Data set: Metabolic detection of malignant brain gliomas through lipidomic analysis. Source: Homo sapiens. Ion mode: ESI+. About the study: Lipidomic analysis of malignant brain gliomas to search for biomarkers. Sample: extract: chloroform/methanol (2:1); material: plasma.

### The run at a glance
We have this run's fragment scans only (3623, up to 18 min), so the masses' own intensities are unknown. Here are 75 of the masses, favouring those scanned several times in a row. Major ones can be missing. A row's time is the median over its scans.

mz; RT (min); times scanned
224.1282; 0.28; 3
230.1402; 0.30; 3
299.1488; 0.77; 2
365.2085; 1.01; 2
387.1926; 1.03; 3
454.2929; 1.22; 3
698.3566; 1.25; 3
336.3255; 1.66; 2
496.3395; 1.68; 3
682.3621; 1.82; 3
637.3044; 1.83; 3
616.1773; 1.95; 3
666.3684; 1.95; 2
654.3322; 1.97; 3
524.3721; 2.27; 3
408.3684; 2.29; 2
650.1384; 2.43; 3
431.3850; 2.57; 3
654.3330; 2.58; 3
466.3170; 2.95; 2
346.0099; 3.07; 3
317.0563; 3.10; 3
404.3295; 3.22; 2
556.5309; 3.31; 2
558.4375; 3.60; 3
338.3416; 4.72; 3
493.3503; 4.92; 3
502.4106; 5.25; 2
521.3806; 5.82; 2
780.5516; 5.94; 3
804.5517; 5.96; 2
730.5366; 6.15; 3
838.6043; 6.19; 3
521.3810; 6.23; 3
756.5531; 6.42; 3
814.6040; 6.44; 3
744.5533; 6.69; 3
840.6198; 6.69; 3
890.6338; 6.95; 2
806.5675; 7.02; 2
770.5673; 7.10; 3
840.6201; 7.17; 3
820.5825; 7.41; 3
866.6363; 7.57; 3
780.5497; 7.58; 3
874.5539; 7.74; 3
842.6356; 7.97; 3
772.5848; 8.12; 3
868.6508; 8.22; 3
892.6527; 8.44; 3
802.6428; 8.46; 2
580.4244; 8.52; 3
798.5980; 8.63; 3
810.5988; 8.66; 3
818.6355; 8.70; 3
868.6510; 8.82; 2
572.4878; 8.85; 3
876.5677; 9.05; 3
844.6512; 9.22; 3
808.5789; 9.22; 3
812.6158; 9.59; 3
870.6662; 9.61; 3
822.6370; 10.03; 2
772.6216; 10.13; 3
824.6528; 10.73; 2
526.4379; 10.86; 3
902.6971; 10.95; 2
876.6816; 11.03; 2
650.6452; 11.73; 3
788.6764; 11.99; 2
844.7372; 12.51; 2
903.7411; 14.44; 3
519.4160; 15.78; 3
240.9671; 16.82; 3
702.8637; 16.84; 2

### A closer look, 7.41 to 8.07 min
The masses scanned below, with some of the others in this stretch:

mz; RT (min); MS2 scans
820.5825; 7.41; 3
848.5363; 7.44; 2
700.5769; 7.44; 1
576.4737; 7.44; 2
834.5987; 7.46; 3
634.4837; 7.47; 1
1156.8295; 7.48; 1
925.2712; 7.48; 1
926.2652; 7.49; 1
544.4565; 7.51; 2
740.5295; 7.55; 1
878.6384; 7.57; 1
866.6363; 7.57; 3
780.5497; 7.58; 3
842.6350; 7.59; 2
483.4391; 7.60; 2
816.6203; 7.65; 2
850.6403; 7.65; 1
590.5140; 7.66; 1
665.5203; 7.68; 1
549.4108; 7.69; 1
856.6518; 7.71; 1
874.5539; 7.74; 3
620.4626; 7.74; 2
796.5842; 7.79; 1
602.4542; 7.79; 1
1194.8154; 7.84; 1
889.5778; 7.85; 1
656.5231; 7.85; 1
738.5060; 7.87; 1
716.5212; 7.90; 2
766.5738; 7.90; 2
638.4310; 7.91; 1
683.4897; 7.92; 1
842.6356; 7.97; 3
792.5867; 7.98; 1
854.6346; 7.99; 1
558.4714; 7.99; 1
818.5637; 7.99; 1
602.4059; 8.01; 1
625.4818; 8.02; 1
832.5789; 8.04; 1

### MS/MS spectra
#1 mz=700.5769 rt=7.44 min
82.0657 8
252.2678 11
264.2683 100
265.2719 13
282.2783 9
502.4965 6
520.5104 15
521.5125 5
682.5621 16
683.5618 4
Tentatively the lipid HexCer 34:1;O2 (C40H77NO8, [M+H]+). Confidence 0.61.
Peak assignments: 82.0657 C5H8N+ | 264.2683 C18H34N+ | 520.5104 C34H66NO2+ | 682.5621 C40H76NO7+

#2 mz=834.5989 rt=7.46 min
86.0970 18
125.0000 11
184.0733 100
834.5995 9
phosphatidylcholine; PC 40:6; C48H84NO8P; [M+H]+.
Peak assignments: 86.0970 C5H12N+ | 125.0000 C2H6O4P+ | 184.0733 C5H15NO4P+ | 834.5995 C48H85NO8P+ precursor

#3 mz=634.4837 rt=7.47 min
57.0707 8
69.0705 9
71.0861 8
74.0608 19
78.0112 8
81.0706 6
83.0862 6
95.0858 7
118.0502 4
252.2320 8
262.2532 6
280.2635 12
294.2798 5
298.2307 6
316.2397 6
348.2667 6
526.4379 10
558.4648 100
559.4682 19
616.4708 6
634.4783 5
Ion C34H69NO7P+; neutral C34H68NO7P, RDBE 2; structure open.
Peak assignments: 57.0707 C4H9+ | 69.0705 C5H9+ | 71.0861 C5H11+ | 74.0608 C3H8NO+ | 81.0706 C6H9+ | 83.0862 C6H11+ | 95.0858 C7H11+ | 118.0502 C4H8NO3+ | 252.2320 C16H30NO+ | 262.2532 C18H32N+ | 280.2635 C18H34NO+ | 294.2798 C19H36NO+ | 348.2667 C18H39NO3P+ | 526.4379 C31H61NO3P+ | 558.4648 C32H65NO4P+ | 616.4708 C34H67NO6P+ | 634.4783 C34H69NO7P+ precursor

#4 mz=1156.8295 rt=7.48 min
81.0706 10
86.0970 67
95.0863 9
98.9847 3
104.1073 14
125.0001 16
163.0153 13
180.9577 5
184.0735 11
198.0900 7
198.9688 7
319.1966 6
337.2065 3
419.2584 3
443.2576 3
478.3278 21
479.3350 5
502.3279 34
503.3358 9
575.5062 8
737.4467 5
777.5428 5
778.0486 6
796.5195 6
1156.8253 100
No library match. Formula: undetermined. Small ions: 104.1073 C5H14NO+, 95.0863 C7H11+, 86.0970 C5H12N+, 81.0706 C6H9+.

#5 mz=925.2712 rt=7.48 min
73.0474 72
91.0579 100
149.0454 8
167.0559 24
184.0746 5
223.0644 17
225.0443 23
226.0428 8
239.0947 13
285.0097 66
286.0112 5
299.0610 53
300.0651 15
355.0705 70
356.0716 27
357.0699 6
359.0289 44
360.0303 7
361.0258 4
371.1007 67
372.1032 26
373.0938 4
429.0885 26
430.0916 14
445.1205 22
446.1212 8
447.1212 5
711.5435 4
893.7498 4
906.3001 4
Reads as siloxane background ion. Confidence 0.95.

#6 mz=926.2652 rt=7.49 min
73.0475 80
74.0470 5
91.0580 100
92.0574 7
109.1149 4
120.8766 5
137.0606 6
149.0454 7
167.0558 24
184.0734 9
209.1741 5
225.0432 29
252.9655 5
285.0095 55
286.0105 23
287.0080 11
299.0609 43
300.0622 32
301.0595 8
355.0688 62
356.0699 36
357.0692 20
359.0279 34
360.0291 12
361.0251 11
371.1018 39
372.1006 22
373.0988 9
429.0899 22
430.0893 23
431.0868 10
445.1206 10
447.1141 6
Reads as siloxane background ion. Confidence 0.95.

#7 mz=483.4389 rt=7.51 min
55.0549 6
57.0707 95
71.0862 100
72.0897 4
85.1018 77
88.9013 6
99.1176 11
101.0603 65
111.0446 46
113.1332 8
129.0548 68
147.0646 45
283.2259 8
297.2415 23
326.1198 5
Likely formula C30H58O4 ([M+H]+, ion C30H59O4+). Confidence 0.98.
Peak assignments: 55.0549 C4H7+ | 57.0707 C4H9+ | 71.0862 C5H11+ | 85.1018 C6H13+ | 99.1176 C7H15+ | 101.0603 C5H9O2+ | 111.0446 C6H7O2+ | 113.1332 C8H17+ | 129.0548 C6H9O3+
Chance of each structure for C30H58O4 [M+H]+: bis(10-methylundecyl) hexanedioate, CC(C)CCCCCCCCCOC(=O)CCCCC(=O)OCCCCCCCCCC(C)C, p=0.24 | didodecyl hexanedioate, CCCCCCCCCCCCOC(=O)CCCCC(=O)OCCCCCCCCCCCC, p=0.09 | bis(2-ethyldecyl) hexanedioate, CCCCCCCCC(CC)COC(=O)CCCCC(=O)OCC(CC)CCCCCCCC, p=0.05 | bis(2-butyloctyl) hexanedioate, CCCCCCC(CCCC)COC(=O)CCCCC(=O)OCC(CCCC)CCCCCC, p=0.04 | not listed, p=0.58

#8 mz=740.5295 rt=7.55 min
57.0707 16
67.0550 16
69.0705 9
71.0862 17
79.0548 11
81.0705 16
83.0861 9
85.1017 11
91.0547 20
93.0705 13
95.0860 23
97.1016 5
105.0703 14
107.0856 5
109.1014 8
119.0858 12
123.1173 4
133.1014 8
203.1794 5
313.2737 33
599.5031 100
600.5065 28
Ion formula probably C41H74NO10+. This spectrum alone may not be enough to confirm it. Confidence 0.51.
Peak assignments: 57.0707 C4H9+ | 67.0550 C5H7+ | 69.0705 C5H9+ | 71.0862 C5H11+ | 79.0548 C6H7+ | 81.0705 C6H9+ | 83.0861 C6H11+ | 85.1017 C6H13+ | 91.0547 C7H7+ | 93.0705 C7H9+ | 95.0860 C7H11+ | 97.1016 C7H13+ | 105.0703 C8H9+ | 107.0856 C8H11+ | 109.1014 C8H13+ | 119.0858 C9H11+ | 123.1173 C9H15+ | 133.1014 C10H13+ | 203.1794 C15H23+ | 313.2737 C19H37O3+ | 599.5031 C39H67O4+

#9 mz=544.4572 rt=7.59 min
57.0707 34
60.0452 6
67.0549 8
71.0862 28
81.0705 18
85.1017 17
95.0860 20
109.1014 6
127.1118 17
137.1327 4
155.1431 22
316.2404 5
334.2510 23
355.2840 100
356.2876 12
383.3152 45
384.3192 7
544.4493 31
The ion is C31H62NO6+. Confidence 1.00.
Peak assignments: 57.0707 C4H9+ | 67.0549 C5H7+ | 71.0862 C5H11+ | 81.0705 C6H9+ | 85.1017 C6H13+ | 95.0860 C7H11+ | 109.1014 C8H13+ | 127.1118 C8H15O+ | 137.1327 C10H17+ | 155.1431 C10H19O+ | 355.2840 C21H39O4+ | 383.3152 C23H43O4+

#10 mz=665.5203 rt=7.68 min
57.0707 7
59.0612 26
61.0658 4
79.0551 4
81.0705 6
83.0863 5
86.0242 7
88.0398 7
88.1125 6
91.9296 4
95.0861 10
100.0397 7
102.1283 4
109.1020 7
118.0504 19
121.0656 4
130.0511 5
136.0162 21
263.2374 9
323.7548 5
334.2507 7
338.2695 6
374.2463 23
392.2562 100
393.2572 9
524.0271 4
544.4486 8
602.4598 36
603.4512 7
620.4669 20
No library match. Formula: undetermined. Losses from the precursor: C2H7N to 620.4669. Small ions: 130.0511 C5H8NO3+, 118.0504 C4H8NO3+, 109.1020 C8H13+, 100.0397 C4H6NO2+, 95.0861 C7H11+, 88.1125 C5H14N+, 88.0398 C3H6NO2+, 86.0242 C3H4NO2+, 83.0863 C6H11+, 81.0705 C6H9+, 59.0612 C2H7N2+, 57.0707 C4H9+.

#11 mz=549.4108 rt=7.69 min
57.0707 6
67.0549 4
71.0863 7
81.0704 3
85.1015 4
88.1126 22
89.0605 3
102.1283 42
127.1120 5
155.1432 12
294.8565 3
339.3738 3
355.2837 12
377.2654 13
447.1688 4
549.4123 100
Ion formula probably C31H58NaO6+.

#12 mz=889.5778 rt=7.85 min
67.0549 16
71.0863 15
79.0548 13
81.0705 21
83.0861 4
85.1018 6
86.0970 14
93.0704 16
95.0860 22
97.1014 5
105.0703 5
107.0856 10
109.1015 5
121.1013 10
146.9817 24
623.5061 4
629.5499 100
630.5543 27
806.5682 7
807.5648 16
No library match. Formula: undetermined. Small ions: 121.1013 C9H13+, 107.0856 C8H11+, 105.0703 C8H9+, 97.1014 C7H13+, 95.0860 C7H11+, 93.0704 C7H9+, 86.0970 C5H12N+, 85.1018 C6H13+, 81.0705 C6H9+, 79.0548 C6H7+, 71.0863 C5H11+, 67.0549 C5H7+.

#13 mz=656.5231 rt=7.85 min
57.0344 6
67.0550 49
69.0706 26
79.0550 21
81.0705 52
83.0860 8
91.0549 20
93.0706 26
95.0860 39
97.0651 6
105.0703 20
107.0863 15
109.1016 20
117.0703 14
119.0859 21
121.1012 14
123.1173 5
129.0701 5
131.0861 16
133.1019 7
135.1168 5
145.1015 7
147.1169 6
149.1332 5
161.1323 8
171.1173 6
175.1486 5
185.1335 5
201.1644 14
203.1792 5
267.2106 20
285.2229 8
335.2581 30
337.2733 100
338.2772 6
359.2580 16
The ion is C41H70NO5+. Confidence 0.96.
Peak assignments: 57.0344 C3H5O+ | 67.0550 C5H7+ | 69.0706 C5H9+ | 79.0550 C6H7+ | 81.0705 C6H9+ | 83.0860 C6H11+ | 91.0549 C7H7+ | 93.0706 C7H9+ | 95.0860 C7H11+ | 97.0651 C6H9O+ | 105.0703 C8H9+ | 107.0863 C8H11+ | 109.1016 C8H13+ | 117.0703 C9H9+ | 119.0859 C9H11+ | 121.1012 C9H13+ | 123.1173 C9H15+ | 129.0701 C10H9+ | 131.0861 C10H11+ | 133.1019 C10H13+ | 135.1168 C10H15+ | 145.1015 C11H13+ | 147.1169 C11H15+ | 149.1332 C11H17+ | 161.1323 C12H17+ | 171.1173 C13H15+ | 175.1486 C13H19+ | 185.1335 C14H17+ | 201.1644 C15H21+ | 203.1792 C15H23+ | 267.2106 C20H27+ | 285.2229 C20H29O+ | 335.2581 C21H35O3+ | 359.2580 C23H35O3+

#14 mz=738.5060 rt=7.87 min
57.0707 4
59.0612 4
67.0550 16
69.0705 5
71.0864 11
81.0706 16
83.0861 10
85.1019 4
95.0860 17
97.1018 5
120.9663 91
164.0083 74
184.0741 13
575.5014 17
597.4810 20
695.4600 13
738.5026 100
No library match. Formula: undetermined. Small ions: 97.1018 C7H13+, 95.0860 C7H11+, 83.0861 C6H11+, 81.0706 C6H9+, 71.0864 C5H11+, 69.0705 C5H9+, 67.0550 C5H7+.

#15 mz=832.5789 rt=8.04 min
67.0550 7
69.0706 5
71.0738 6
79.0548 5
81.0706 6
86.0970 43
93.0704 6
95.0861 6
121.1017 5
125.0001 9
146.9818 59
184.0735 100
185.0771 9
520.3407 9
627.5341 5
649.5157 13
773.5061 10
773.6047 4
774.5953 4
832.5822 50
Ion formula probably C46H84NNaO8P+. Confidence 0.57. Class: Glycerophospholipids.
Peak assignments: 67.0550 C5H7+ | 69.0706 C5H9+ | 79.0548 C6H7+ | 81.0706 C6H9+ | 86.0970 C5H12N+ | 93.0704 C7H9+ | 95.0861 C7H11+ | 121.1017 C9H13+ | 146.9818 C2H5NaO4P+ | 832.5822 C46H84NNaO8P+ precursor

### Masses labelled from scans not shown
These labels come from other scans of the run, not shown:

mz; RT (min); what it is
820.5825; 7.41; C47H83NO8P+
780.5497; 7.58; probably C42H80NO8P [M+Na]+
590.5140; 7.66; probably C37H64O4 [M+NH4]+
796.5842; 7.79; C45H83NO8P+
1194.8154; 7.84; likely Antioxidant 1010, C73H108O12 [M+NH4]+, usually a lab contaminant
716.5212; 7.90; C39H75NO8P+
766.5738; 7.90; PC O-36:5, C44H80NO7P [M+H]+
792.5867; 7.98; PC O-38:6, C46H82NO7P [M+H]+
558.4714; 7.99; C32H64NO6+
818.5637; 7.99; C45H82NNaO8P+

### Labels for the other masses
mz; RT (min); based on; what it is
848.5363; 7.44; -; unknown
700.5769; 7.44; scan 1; tentatively HexCer 34:1;O2, C40H77NO8 [M+H]+
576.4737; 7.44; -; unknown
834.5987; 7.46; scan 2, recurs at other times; PC 40:6, C48H84NO8P [M+H]+ (perhaps background, or a peak's tail)
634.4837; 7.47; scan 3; C34H69NO7P+
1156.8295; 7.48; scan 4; unknown
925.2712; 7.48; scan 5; probably a siloxane background ion
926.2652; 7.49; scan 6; probably a siloxane background ion
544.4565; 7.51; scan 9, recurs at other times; C31H62NO6+ (perhaps background, or a peak's tail)
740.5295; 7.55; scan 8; tentatively C41H74NO10+
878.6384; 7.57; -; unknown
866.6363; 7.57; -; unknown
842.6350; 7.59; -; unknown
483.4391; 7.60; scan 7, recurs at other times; probably C30H58O4 [M+H]+ (perhaps background, or a peak's tail)
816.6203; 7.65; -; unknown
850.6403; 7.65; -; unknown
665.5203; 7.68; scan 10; unknown
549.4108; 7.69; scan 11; tentatively C31H58NaO6+
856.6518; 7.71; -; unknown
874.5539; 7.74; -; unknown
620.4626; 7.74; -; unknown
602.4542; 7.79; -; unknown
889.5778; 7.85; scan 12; unknown
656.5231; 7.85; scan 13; C41H70NO5+
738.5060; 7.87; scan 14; unknown
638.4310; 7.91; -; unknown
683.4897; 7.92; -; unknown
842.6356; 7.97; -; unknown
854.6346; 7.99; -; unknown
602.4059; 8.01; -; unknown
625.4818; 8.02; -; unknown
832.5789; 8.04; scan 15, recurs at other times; tentatively C46H84NNaO8P+ (perhaps background, or a peak's tail)